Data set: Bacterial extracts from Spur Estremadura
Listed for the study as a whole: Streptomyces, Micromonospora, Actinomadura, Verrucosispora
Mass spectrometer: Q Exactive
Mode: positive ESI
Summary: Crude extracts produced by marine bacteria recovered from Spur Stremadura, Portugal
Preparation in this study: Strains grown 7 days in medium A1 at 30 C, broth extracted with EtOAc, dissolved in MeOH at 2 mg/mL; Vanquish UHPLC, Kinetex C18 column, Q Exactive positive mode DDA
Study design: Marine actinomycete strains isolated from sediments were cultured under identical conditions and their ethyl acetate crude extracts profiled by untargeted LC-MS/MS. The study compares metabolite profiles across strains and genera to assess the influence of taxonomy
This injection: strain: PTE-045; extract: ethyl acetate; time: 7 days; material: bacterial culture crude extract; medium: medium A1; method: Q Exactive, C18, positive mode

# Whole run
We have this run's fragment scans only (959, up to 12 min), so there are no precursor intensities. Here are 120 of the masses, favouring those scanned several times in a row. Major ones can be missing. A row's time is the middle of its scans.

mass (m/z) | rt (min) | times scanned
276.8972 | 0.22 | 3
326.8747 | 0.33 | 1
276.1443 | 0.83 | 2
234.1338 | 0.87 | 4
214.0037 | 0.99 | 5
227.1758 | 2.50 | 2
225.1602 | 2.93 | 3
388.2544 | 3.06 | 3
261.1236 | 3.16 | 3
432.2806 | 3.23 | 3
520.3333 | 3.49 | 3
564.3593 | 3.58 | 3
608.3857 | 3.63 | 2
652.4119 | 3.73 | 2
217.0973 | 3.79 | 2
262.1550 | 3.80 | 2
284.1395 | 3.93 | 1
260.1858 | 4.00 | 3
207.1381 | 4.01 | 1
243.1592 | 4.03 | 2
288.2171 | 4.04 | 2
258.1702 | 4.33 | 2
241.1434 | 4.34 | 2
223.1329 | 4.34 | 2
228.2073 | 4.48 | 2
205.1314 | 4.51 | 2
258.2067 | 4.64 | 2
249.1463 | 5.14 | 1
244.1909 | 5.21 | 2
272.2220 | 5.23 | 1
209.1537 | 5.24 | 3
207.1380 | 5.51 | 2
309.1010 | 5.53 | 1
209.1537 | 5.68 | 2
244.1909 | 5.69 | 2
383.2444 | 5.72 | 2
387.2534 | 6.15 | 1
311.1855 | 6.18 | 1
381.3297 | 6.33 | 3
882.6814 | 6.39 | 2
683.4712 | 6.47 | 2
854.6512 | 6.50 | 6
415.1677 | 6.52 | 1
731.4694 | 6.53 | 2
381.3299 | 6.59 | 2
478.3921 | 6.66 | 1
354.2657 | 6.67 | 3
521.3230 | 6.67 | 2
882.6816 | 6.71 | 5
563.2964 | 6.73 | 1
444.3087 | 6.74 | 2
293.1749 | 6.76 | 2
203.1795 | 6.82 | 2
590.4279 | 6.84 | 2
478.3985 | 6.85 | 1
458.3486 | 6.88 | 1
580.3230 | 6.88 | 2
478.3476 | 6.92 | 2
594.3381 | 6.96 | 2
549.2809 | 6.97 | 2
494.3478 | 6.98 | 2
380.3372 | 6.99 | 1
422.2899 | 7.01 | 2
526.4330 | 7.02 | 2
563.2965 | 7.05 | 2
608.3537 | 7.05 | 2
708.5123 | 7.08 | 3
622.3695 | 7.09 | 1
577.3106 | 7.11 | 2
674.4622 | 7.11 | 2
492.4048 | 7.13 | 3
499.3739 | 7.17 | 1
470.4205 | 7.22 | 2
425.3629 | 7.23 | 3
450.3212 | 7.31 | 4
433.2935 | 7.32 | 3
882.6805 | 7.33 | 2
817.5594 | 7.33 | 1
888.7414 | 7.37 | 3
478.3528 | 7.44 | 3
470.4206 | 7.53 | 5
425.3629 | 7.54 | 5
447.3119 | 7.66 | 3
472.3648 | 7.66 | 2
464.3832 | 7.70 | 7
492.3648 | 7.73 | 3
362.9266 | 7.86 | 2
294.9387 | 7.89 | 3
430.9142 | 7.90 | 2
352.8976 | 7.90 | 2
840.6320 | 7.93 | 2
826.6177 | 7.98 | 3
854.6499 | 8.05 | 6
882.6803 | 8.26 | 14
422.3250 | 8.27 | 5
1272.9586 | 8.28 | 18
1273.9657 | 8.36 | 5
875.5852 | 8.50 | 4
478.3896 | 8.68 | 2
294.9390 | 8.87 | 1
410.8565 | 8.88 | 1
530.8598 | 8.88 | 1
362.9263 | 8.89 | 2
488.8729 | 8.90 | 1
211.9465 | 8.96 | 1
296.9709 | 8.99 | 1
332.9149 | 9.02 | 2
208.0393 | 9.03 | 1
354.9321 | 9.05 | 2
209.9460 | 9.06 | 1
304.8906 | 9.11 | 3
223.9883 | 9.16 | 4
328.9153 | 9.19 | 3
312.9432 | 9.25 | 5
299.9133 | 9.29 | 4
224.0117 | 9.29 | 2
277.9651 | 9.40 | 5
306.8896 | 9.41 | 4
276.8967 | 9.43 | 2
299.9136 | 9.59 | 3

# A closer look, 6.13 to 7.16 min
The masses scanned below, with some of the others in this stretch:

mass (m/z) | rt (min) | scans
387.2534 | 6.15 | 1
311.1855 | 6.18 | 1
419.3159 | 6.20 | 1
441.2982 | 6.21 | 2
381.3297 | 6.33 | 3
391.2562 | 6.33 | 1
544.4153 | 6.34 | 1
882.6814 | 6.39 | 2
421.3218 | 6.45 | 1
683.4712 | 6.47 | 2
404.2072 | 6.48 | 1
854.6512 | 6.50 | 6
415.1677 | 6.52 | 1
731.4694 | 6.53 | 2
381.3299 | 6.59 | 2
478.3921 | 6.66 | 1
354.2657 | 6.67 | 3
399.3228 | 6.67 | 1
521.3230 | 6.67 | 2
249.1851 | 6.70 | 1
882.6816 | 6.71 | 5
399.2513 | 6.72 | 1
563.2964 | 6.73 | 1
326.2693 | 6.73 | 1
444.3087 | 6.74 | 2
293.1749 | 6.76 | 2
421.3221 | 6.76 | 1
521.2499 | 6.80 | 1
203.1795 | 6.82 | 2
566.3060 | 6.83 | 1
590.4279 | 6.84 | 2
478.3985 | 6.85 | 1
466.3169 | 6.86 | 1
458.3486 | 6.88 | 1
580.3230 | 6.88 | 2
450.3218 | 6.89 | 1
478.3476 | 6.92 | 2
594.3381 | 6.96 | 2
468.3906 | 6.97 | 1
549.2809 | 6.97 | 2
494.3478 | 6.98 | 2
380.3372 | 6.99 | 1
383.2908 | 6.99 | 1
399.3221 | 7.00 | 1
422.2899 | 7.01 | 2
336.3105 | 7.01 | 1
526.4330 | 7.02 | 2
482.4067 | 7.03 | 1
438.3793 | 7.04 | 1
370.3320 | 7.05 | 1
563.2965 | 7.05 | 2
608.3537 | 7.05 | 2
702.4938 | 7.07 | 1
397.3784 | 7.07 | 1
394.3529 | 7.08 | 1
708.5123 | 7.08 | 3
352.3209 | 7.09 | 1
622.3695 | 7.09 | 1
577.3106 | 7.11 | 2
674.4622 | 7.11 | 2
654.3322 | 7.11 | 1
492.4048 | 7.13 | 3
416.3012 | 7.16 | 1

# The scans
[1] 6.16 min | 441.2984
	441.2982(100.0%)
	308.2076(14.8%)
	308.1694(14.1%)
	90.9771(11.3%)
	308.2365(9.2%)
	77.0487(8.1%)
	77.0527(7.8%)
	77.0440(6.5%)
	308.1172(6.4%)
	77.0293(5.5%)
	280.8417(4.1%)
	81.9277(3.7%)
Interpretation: Ion formula probably C26H42NaO4+. A better scan would help confirm this.

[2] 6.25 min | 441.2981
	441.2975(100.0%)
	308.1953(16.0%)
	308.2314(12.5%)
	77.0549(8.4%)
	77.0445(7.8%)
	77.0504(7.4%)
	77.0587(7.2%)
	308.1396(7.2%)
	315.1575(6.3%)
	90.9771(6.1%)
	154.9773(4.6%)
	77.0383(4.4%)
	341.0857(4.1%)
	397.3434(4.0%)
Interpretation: Ion formula probably C26H42NaO4+. A better scan would help confirm this.

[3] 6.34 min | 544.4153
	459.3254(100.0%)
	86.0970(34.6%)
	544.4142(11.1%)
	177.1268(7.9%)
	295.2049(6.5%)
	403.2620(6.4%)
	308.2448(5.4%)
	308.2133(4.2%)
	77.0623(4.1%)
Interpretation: Formula candidates: C37H54NO2+ 0.86. Under C37H54NO2+: assigned product ions: 459.3254 C32H43O2+, 403.2620 C28H35O2+, 295.2049 C21H27O+, 177.1268 C12H17O+, 86.0970 C5H12N+.

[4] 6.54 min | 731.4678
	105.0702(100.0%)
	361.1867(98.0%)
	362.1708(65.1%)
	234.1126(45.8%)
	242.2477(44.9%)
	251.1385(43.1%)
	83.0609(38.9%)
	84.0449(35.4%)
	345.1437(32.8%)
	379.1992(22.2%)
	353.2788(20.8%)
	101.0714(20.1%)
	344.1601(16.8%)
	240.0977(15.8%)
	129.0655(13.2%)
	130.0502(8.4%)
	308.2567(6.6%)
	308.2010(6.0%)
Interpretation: Low-mass fragments fit 130.0502 C5H8NO3+, 129.0655 C5H9N2O2+, 105.0702 C8H9+, 101.0714 C4H9N2O+, 84.0449 C4H6NO+, 83.0609 C4H7N2+.

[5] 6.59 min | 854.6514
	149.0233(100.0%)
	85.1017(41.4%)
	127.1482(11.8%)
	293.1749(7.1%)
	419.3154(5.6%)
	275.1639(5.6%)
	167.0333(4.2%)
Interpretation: Ion C52H88NO8+, likely [2M+NH4]+ of C26H42O4; structure open. Confidence 0.84. Class: Benzene and substituted derivatives. Another ion of the same compound would help confirm this.
Peaks: 85.1017 C6H13+; 127.1482 C9H19+; 149.0233 C8H5O3+; 167.0333 C8H7O4+; 275.1639 C17H23O3+; 293.1749 C17H25O4+; 419.3154 C26H43O4+

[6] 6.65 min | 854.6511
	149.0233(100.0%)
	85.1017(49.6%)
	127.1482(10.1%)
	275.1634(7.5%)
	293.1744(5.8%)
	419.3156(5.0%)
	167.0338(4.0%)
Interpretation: Ion C52H88NO8+, likely [2M+NH4]+ of C26H42O4; structure open. Confidence 0.84. Class: Benzene and substituted derivatives. Another ion of the same compound would help confirm this.
Peaks: 85.1017 C6H13+; 127.1482 C9H19+; 149.0233 C8H5O3+; 167.0338 C8H7O4+; 275.1634 C17H23O3+; 293.1744 C17H25O4+; 419.3156 C26H43O4+

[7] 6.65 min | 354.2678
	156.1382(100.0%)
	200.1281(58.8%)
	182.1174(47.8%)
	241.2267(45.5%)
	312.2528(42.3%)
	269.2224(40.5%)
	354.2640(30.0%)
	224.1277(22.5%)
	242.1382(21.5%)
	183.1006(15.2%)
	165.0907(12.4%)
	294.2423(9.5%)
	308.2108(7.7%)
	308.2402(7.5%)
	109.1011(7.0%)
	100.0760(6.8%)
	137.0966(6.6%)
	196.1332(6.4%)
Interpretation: Low-mass fragments fit 137.0966 C9H13O+, 109.1011 C8H13+, 100.0760 C5H10NO+.

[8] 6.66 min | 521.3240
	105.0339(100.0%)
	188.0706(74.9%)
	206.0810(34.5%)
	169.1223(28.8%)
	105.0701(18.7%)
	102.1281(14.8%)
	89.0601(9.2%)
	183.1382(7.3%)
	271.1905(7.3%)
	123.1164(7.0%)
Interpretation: Tentatively CCCCCCC1C(=O)OC(C)C(NC(=O)c2ccccc2)C(=O)OCC(C)C1OC(=O)C(C)CC or a related isomer (C28H41NO7, [M+NH4]+). Confidence 0.51. Class: Carboxylic acids and derivatives.
Peaks: 102.1281 C6H16N+; 105.0339 C7H5O+; 105.0701 C8H9+; 123.1164 C9H15+; 169.1223 C10H17O2+; 183.1382 C11H19O2+; 188.0706 C11H10NO2+; 206.0810 C11H12NO3+; 271.1905 C15H27O4+

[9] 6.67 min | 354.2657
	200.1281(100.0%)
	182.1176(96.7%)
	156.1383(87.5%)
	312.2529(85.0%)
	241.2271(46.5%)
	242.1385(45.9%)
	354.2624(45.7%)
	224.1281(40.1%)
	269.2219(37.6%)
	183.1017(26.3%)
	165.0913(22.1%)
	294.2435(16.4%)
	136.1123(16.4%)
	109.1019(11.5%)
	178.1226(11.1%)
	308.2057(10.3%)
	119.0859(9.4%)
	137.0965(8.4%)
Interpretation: Ion formula probably C20H36NO4+. Confidence 0.78.
Peaks: 109.1019 C8H13+; 119.0859 C9H11+; 136.1123 C9H14N+; 137.0965 C9H13O+; 156.1383 C9H18NO+; 165.0913 C10H13O2+; 178.1226 C11H16NO+; 182.1176 C10H16NO2+; 183.1017 C10H15O3+; 200.1281 C10H18NO3+; 224.1281 C12H18NO3+; 242.1385 C12H20NO4+; 294.2435 C18H32NO2+; 312.2529 C18H34NO3+; 354.2624 C20H36NO4+ precursor

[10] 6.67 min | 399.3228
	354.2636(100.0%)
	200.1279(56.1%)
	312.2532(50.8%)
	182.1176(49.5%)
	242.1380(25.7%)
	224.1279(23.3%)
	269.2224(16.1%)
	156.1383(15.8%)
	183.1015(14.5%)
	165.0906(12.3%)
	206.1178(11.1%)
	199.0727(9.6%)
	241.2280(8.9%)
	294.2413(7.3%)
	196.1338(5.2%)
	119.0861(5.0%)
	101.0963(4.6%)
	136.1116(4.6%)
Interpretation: Neutral losses: C2H7N to 354.2636. Low-mass fragments fit 156.1383 C9H18NO+, 119.0861 C9H11+. Formula candidates: C22H43N2O4+ 0.31.

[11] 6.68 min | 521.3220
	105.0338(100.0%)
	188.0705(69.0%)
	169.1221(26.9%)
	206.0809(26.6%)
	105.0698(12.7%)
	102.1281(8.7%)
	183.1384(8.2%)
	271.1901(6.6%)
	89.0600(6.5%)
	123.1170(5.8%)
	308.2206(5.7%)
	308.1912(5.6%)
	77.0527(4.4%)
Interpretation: Tentatively CCCCCCC1C(=O)OC(C)C(NC(=O)c2ccccc2)C(=O)OCC(C)C1OC(=O)C(C)CC or a related isomer (C28H41NO7, [M+NH4]+). Confidence 0.51. Class: Carboxylic acids and derivatives.
Peaks: 102.1281 C6H16N+; 105.0338 C7H5O+; 105.0698 C8H9+; 123.1170 C9H15+; 169.1221 C10H17O2+; 183.1384 C11H19O2+; 188.0705 C11H10NO2+; 206.0809 C11H12NO3+; 271.1901 C15H27O4+

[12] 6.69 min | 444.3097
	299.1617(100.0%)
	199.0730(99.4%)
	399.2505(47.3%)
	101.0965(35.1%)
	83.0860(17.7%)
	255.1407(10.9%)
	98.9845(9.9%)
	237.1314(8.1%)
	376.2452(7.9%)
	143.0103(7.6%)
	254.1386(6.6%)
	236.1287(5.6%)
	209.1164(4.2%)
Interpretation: Ion C20H47NO7P+, likely [M+NH4]+ of C20H43O7P; structure open. Confidence 0.83.
Peaks: 83.0860 C6H11+; 98.9845 H4O4P+; 101.0965 C6H13O+; 143.0103 C2H8O5P+; 199.0730 C6H16O5P+; 209.1164 C12H17O3+; 299.1617 C12H28O6P+; 399.2505 C18H40O7P+
Chance of each structure for C20H43O7P [M+NH4]+: CCCCCCOCCOP(=O)(OCCOCCCC)OCCOCCCC (in silico): 10%; other: 90%

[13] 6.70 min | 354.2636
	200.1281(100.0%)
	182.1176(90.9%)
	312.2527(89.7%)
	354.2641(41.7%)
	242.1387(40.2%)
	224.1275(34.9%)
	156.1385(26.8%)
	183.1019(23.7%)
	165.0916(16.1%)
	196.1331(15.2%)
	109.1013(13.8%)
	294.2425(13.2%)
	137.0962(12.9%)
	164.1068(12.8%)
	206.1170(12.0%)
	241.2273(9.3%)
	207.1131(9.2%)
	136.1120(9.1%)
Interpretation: The ion is C20H36NO4+. Confidence 1.00.
Peaks: 109.1013 C8H13+; 136.1120 C9H14N+; 137.0962 C9H13O+; 156.1385 C9H18NO+; 164.1068 C10H14NO+; 165.0916 C10H13O2+; 182.1176 C10H16NO2+; 183.1019 C10H15O3+; 196.1331 C11H18NO2+; 200.1281 C10H18NO3+; 224.1275 C12H18NO3+; 242.1387 C12H20NO4+; 294.2425 C18H32NO2+; 312.2527 C18H34NO3+; 354.2641 C20H36NO4+ precursor

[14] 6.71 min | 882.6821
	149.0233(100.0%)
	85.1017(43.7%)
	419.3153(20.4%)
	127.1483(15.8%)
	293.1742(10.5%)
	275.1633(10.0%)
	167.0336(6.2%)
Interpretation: Low-mass fragments fit 127.1483 C9H19+, 85.1017 C6H13+.

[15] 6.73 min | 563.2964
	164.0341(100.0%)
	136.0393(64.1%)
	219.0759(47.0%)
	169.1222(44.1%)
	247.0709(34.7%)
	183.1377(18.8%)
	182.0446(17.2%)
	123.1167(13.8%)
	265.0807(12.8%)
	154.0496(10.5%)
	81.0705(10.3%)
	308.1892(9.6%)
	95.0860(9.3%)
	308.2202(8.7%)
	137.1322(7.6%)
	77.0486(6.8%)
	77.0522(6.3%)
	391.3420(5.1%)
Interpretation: Tentatively CCC(C)CCCC1C(=O)OC(C)C(NC(=O)c2cccc(NC=O)c2O)C(=O)OC(C)C1OC(=O)CC(C)C or a related isomer (C29H42N2O9, [M+H]+). Confidence 0.52. Class: Benzene and substituted derivatives.
Peaks: 81.0705 C6H9+; 95.0860 C7H11+; 123.1167 C9H15+; 136.0393 C7H6NO2+; 137.1322 C10H17+; 154.0496 C7H8NO3+; 164.0341 C8H6NO3+; 169.1222 C10H17O2+; 182.0446 C8H8NO4+; 183.1377 C11H19O2+; 219.0759 C11H11N2O3+; 247.0709 C12H11N2O4+; 265.0807 C12H13N2O5+

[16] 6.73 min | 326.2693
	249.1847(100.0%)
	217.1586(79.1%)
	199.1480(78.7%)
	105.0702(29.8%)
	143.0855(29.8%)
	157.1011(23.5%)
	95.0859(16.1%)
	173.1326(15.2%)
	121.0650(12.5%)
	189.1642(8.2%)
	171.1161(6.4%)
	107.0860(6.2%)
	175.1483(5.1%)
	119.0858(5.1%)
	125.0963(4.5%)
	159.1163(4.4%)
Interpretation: Ion formula probably C19H36NO3+. Confidence 0.57.
Peaks: 95.0859 C7H11+; 105.0702 C8H9+; 107.0860 C8H11+; 119.0858 C9H11+; 121.0650 C8H9O+; 125.0963 C8H13O+; 143.0855 C11H11+; 157.1011 C12H13+; 159.1163 C12H15+; 171.1161 C13H15+; 173.1326 C13H17+; 175.1483 C13H19+; 249.1847 C16H25O2+

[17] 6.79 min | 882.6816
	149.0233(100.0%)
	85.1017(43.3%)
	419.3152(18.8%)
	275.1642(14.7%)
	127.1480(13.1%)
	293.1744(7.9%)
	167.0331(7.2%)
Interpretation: Low-mass fragments fit 127.1480 C9H19+, 85.1017 C6H13+.

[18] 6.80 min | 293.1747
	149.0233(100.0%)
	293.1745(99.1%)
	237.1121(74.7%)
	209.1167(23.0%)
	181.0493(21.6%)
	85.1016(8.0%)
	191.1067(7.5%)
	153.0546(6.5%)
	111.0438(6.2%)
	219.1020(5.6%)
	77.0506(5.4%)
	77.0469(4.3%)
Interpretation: Ion C17H25O4+, likely [M+H]+ of C17H24O4; structure open. Confidence 0.86.
Peaks: 85.1016 C6H13+; 111.0438 C6H7O2+; 149.0233 C8H5O3+; 153.0546 C8H9O3+; 181.0493 C9H9O4+; 191.1067 C12H15O2+; 209.1167 C12H17O3+; 219.1020 C13H15O3+; 237.1121 C13H17O4+; 293.1745 C17H25O4+ precursor

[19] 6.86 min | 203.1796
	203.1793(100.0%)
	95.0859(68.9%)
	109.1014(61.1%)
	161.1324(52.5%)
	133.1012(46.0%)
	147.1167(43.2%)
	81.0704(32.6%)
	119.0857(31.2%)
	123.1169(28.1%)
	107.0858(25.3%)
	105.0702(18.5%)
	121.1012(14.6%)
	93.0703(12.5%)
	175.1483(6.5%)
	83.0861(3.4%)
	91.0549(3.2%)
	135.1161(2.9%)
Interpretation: The ion is C15H23+. Confidence 1.00.
Peaks: 81.0704 C6H9+; 83.0861 C6H11+; 91.0549 C7H7+; 93.0703 C7H9+; 95.0859 C7H11+; 105.0702 C8H9+; 107.0858 C8H11+; 109.1014 C8H13+; 119.0857 C9H11+; 121.1012 C9H13+; 123.1169 C9H15+; 133.1012 C10H13+; 135.1161 C10H15+; 147.1167 C11H15+; 161.1324 C12H17+; 175.1483 C13H19+; 203.1793 C15H23+ precursor

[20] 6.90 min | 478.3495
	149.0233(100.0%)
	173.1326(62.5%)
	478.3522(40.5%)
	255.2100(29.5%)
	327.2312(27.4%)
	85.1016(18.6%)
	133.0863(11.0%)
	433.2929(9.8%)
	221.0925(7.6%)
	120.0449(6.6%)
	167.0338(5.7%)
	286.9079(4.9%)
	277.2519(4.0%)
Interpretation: Low-mass fragments fit 173.1326 C13H17+, 133.0863 C6H13O3+, 85.1016 C6H13+.

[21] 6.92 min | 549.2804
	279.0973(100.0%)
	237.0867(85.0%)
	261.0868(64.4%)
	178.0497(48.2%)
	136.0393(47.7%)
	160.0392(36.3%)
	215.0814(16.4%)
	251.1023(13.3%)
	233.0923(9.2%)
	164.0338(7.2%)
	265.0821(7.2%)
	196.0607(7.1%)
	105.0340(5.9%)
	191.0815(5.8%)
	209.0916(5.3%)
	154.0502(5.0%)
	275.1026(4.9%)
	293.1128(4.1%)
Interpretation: Tentatively Antimycin A, CCCCCCC1C(=O)OC(C)C(NC(=O)c2cccc(NC=O)c2O)C(=O)OC(C)C1OC(=O)CC(C)C or a related isomer (C28H40N2O9, [M+H]+). Confidence 0.70.
Peaks: 105.0340 C7H5O+; 136.0393 C7H6NO2+; 154.0502 C7H8NO3+; 160.0392 C9H6NO2+; 164.0338 C8H6NO3+; 178.0497 C9H8NO3+; 191.0815 C10H11N2O2+; 196.0607 C9H10NO4+; 209.0916 C10H13N2O3+; 215.0814 C12H11N2O2+; 233.0923 C12H13N2O3+; 237.0867 C11H13N2O4+; 251.1023 C12H15N2O4+; 261.0868 C13H13N2O4+; 265.0821 C12H13N2O5+; 275.1026 C14H15N2O4+; 279.0973 C13H15N2O5+; 293.1128 C14H17N2O5+

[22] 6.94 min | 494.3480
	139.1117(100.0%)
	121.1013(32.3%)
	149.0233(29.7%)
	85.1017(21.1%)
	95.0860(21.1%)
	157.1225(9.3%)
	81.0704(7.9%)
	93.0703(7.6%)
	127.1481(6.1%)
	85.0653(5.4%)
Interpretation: The ion is C28H48NO6+. Confidence 0.98.
Peaks: 81.0704 C6H9+; 85.0653 C5H9O+; 85.1017 C6H13+; 93.0703 C7H9+; 95.0860 C7H11+; 121.1013 C9H13+; 127.1481 C9H19+; 139.1117 C9H15O+; 149.0233 C8H5O3+; 157.1225 C9H17O2+

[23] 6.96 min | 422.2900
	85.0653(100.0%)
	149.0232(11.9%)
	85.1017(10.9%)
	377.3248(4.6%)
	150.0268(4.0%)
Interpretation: Ion formula probably C24H40NO5+. Confidence 0.80.
Peaks: 85.0653 C5H9O+; 85.1017 C6H13+; 149.0232 C8H5O3+

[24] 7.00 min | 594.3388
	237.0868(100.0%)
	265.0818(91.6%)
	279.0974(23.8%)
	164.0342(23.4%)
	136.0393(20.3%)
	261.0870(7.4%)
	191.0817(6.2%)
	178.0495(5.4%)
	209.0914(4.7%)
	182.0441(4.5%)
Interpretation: Tentatively Antimycin A16, CCCCCCC1C(=O)OC(C)C(NC(=O)c2cccc(NC=O)c2O)C(=O)OC(C)C1OC(=O)CCC(C)CC or a related isomer (C30H44N2O9, [M+NH4]+). Confidence 0.52. Class: Benzene and substituted derivatives.
Peaks: 136.0393 C7H6NO2+; 164.0342 C8H6NO3+; 178.0495 C9H8NO3+; 182.0441 C8H8NO4+; 191.0817 C10H11N2O2+; 209.0914 C10H13N2O3+; 237.0868 C11H13N2O4+; 261.0870 C13H13N2O4+; 265.0818 C12H13N2O5+; 279.0974 C13H15N2O5+

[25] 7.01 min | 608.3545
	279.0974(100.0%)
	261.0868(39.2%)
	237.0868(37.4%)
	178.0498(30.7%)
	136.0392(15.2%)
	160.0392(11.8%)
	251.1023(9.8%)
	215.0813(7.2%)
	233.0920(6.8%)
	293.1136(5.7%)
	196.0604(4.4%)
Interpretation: Ion formula probably C31H50N3O9+. Confidence 0.81.
Peaks: 136.0392 C7H6NO2+; 160.0392 C9H6NO2+; 178.0498 C9H8NO3+; 196.0604 C9H10NO4+; 215.0813 C12H11N2O2+; 233.0920 C12H13N2O3+; 237.0868 C11H13N2O4+; 251.1023 C12H15N2O4+; 261.0868 C13H13N2O4+; 279.0974 C13H15N2O5+; 293.1136 C14H17N2O5+
Chance of each structure for C31H46N2O9 [M+NH4]+: CCC(C)CCCC1C(=O)OC(C)C(NC(=O)c2cccc(NC=O)c2O)C(=O)OC(C)C1OC(=O)CCC(C)CC: 8%; CCCCCCCCC1C(=O)OC(C)C(NC(=O)c2cccc(NC=O)c2O)C(=O)OC(C)C1OC(=O)CC(C)CC: 4%; other: 88%

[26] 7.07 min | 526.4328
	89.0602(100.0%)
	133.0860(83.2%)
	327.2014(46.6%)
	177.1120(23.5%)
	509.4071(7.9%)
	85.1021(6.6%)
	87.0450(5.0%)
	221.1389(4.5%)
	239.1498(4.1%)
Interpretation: Ion C27H60NO8+, likely [M+NH4]+ of C27H56O8; structure open. Confidence 0.99. Class: Organooxygen compounds.
Peaks: 85.1021 C6H13+; 87.0450 C4H7O2+; 239.1498 C10H23O6+; 327.2014 C14H31O8+
Chance of each structure for C27H56O8 [M+NH4]+: CCCCCCCCCCCCCOCCOCCOCCOCCOCCOCCOCCO: 19%; CCCCCCCCCCCC(C)OCCOCCOCCOCCOCCOCCOCCO (in silico): 10%; other: 71%

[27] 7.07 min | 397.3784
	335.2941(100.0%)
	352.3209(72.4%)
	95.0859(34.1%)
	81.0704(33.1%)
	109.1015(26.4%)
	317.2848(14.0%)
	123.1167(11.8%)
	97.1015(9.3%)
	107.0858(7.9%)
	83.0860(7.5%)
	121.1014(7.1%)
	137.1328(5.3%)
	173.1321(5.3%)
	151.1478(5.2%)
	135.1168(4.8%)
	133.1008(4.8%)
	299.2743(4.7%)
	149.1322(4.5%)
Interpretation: Neutral losses: C2H7N to 352.3209. Low-mass fragments fit 173.1321 C13H17+, 151.1478 C11H19+, 137.1328 C10H17+, 123.1167 C9H15+, 121.1014 C9H13+, 109.1015 C8H13+, 107.0858 C8H11+, 97.1015 C7H13+, 95.0859 C7H11+, 83.0860 C6H11+, 81.0704 C6H9+. Formula candidates: C24H49N2O2+ 0.24.

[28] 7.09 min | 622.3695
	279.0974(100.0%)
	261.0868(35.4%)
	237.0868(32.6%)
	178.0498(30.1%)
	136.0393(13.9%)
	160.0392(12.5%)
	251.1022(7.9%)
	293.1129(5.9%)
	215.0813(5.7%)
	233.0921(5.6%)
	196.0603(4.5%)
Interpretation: Ion formula probably C32H52N3O9+. Confidence 0.61.
Peaks: 136.0393 C7H6NO2+; 160.0392 C9H6NO2+; 178.0498 C9H8NO3+; 196.0603 C9H10NO4+; 215.0813 C12H11N2O2+; 233.0921 C12H13N2O3+; 237.0868 C11H13N2O4+; 251.1022 C12H15N2O4+; 261.0868 C13H13N2O4+; 279.0974 C13H15N2O5+; 293.1129 C14H17N2O5+

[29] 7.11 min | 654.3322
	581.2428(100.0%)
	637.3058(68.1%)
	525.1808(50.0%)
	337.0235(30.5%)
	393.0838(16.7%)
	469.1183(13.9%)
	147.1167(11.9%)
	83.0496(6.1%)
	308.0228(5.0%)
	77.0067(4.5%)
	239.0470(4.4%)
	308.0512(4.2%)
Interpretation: [M+NH4]+ of C33H50O8P2; best candidate, uncertain: CC(C)(C)c1ccc(OP2(=O)OCC3(CO2)COP(=O)(Oc2ccc(C(C)(C)C)cc2C(C)(C)C)OC3)c(C(C)(C)C)c1. Confidence 0.66. Class: Organic phosphoric acids and derivatives.
Peaks: 83.0496 C5H7O+; 147.1167 C11H15+; 239.0470 C11H12O4P+; 308.0228 C13H12NO4P2+; 337.0235 C11H15O8P2+; 469.1183 C21H27O8P2+; 525.1808 C25H35O8P2+; 581.2428 C29H43O8P2+; 637.3058 C33H51O8P2+
Chance of each structure for C33H50O8P2 [M+NH4]+: CC(C)(C)c1ccc(OP2(=O)OCC3(CO2)COP(=O)(Oc2ccc(C(C)(C)C)cc2C(C)(C)C)OC3)c(C(C)(C)C)c1: 66%; other: 34%

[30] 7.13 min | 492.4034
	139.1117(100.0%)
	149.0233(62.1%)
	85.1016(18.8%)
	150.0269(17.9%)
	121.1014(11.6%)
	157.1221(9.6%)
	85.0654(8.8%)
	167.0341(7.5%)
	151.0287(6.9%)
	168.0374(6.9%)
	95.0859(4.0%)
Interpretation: Ion C30H54NO4+, likely [M+NH4]+ of C30H50O4; structure open. A better scan would help confirm this. Confidence 0.81.
Peaks: 85.0654 C5H9O+; 85.1016 C6H13+; 95.0859 C7H11+; 121.1014 C9H13+; 139.1117 C9H15O+; 149.0233 C8H5O3+; 157.1221 C9H17O2+; 167.0341 C8H7O4+

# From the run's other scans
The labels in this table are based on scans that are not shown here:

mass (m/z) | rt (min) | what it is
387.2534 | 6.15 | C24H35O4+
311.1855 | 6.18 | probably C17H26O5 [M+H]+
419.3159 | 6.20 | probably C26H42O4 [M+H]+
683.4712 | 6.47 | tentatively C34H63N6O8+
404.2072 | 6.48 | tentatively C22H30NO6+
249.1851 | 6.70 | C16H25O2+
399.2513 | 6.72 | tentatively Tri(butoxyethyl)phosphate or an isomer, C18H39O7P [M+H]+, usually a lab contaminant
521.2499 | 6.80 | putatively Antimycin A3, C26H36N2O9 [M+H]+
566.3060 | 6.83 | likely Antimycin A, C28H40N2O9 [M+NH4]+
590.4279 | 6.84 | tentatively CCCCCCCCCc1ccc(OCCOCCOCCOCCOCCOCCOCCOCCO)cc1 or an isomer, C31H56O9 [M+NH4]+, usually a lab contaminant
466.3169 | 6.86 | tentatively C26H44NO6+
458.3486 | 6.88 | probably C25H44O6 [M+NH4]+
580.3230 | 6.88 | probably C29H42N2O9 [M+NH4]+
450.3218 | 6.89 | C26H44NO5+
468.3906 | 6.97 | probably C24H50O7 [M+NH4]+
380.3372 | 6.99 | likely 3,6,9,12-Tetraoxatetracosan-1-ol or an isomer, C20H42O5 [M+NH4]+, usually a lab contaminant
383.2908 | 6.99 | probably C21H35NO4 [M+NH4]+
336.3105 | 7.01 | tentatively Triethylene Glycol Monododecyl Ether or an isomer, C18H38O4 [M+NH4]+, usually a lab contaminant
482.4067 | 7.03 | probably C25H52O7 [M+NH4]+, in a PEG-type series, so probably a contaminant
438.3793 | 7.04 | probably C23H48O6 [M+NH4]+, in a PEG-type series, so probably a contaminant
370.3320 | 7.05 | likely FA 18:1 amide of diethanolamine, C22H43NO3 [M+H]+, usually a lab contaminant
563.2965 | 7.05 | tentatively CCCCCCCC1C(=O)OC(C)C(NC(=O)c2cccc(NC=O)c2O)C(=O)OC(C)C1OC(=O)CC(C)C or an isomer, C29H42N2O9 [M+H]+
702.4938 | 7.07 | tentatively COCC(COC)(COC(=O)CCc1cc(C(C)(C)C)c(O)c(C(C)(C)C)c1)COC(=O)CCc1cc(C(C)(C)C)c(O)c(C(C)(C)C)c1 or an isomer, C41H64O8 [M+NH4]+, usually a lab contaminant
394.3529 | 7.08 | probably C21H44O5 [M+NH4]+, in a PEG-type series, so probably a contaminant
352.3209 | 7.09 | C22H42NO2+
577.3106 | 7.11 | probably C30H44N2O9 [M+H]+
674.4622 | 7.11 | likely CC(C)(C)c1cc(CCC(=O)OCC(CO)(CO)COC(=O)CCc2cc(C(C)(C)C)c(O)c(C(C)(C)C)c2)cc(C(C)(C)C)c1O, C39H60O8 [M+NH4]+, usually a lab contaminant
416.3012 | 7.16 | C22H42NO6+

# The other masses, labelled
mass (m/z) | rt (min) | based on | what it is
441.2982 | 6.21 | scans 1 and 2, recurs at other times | tentatively C26H42NaO4+ (perhaps background, or a peak's tail)
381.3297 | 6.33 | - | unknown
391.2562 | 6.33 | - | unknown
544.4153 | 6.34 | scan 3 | unknown
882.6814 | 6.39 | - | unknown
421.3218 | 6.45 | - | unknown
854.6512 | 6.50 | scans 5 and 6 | probably C26H42O4 [2M+NH4]+
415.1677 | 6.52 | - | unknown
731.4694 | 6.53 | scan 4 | unknown
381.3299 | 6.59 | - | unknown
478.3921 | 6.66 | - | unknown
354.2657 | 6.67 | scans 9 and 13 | tentatively C20H36NO4+
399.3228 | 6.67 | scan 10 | unknown
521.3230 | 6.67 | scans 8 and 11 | tentatively CCCCCCC1C(=O)OC(C)C(NC(=O)c2ccccc2)C(=O)OCC(C)C1OC(=O)C(C)CC or an isomer, C28H41NO7 [M+NH4]+
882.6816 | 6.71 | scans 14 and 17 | unknown
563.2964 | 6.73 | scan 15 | tentatively CCC(C)CCCC1C(=O)OC(C)C(NC(=O)c2cccc(NC=O)c2O)C(=O)OC(C)C1OC(=O)CC(C)C or an isomer, C29H42N2O9 [M+H]+
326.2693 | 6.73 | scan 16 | tentatively C19H36NO3+
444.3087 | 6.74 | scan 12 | probably C20H43O7P [M+NH4]+
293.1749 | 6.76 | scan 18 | probably C17H24O4 [M+H]+
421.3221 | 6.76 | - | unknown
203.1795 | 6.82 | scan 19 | C15H23+
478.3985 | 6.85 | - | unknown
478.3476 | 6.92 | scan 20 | unknown
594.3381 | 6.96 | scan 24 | tentatively Antimycin A16 or an isomer, C30H44N2O9 [M+NH4]+
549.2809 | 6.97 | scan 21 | tentatively Antimycin A or an isomer, C28H40N2O9 [M+H]+
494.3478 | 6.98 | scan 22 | C28H48NO6+
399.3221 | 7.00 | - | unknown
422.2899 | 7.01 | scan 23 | tentatively C24H40NO5+
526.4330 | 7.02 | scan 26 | probably C27H56O8 [M+NH4]+, in a PEG-type series, so probably a contaminant
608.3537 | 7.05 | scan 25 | tentatively C31H50N3O9+
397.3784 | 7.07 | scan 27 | unknown
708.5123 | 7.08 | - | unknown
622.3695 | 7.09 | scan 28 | tentatively C32H52N3O9+
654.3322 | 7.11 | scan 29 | tentatively CC(C)(C)c1ccc(OP2(=O)OCC3(CO2)COP(=O)(Oc2ccc(C(C)(C)C)cc2C(C)(C)C)OC3)c(C(C)(C)C)c1, C33H50O8P2 [M+NH4]+, usually a lab contaminant
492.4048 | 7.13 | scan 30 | probably C30H50O4 [M+NH4]+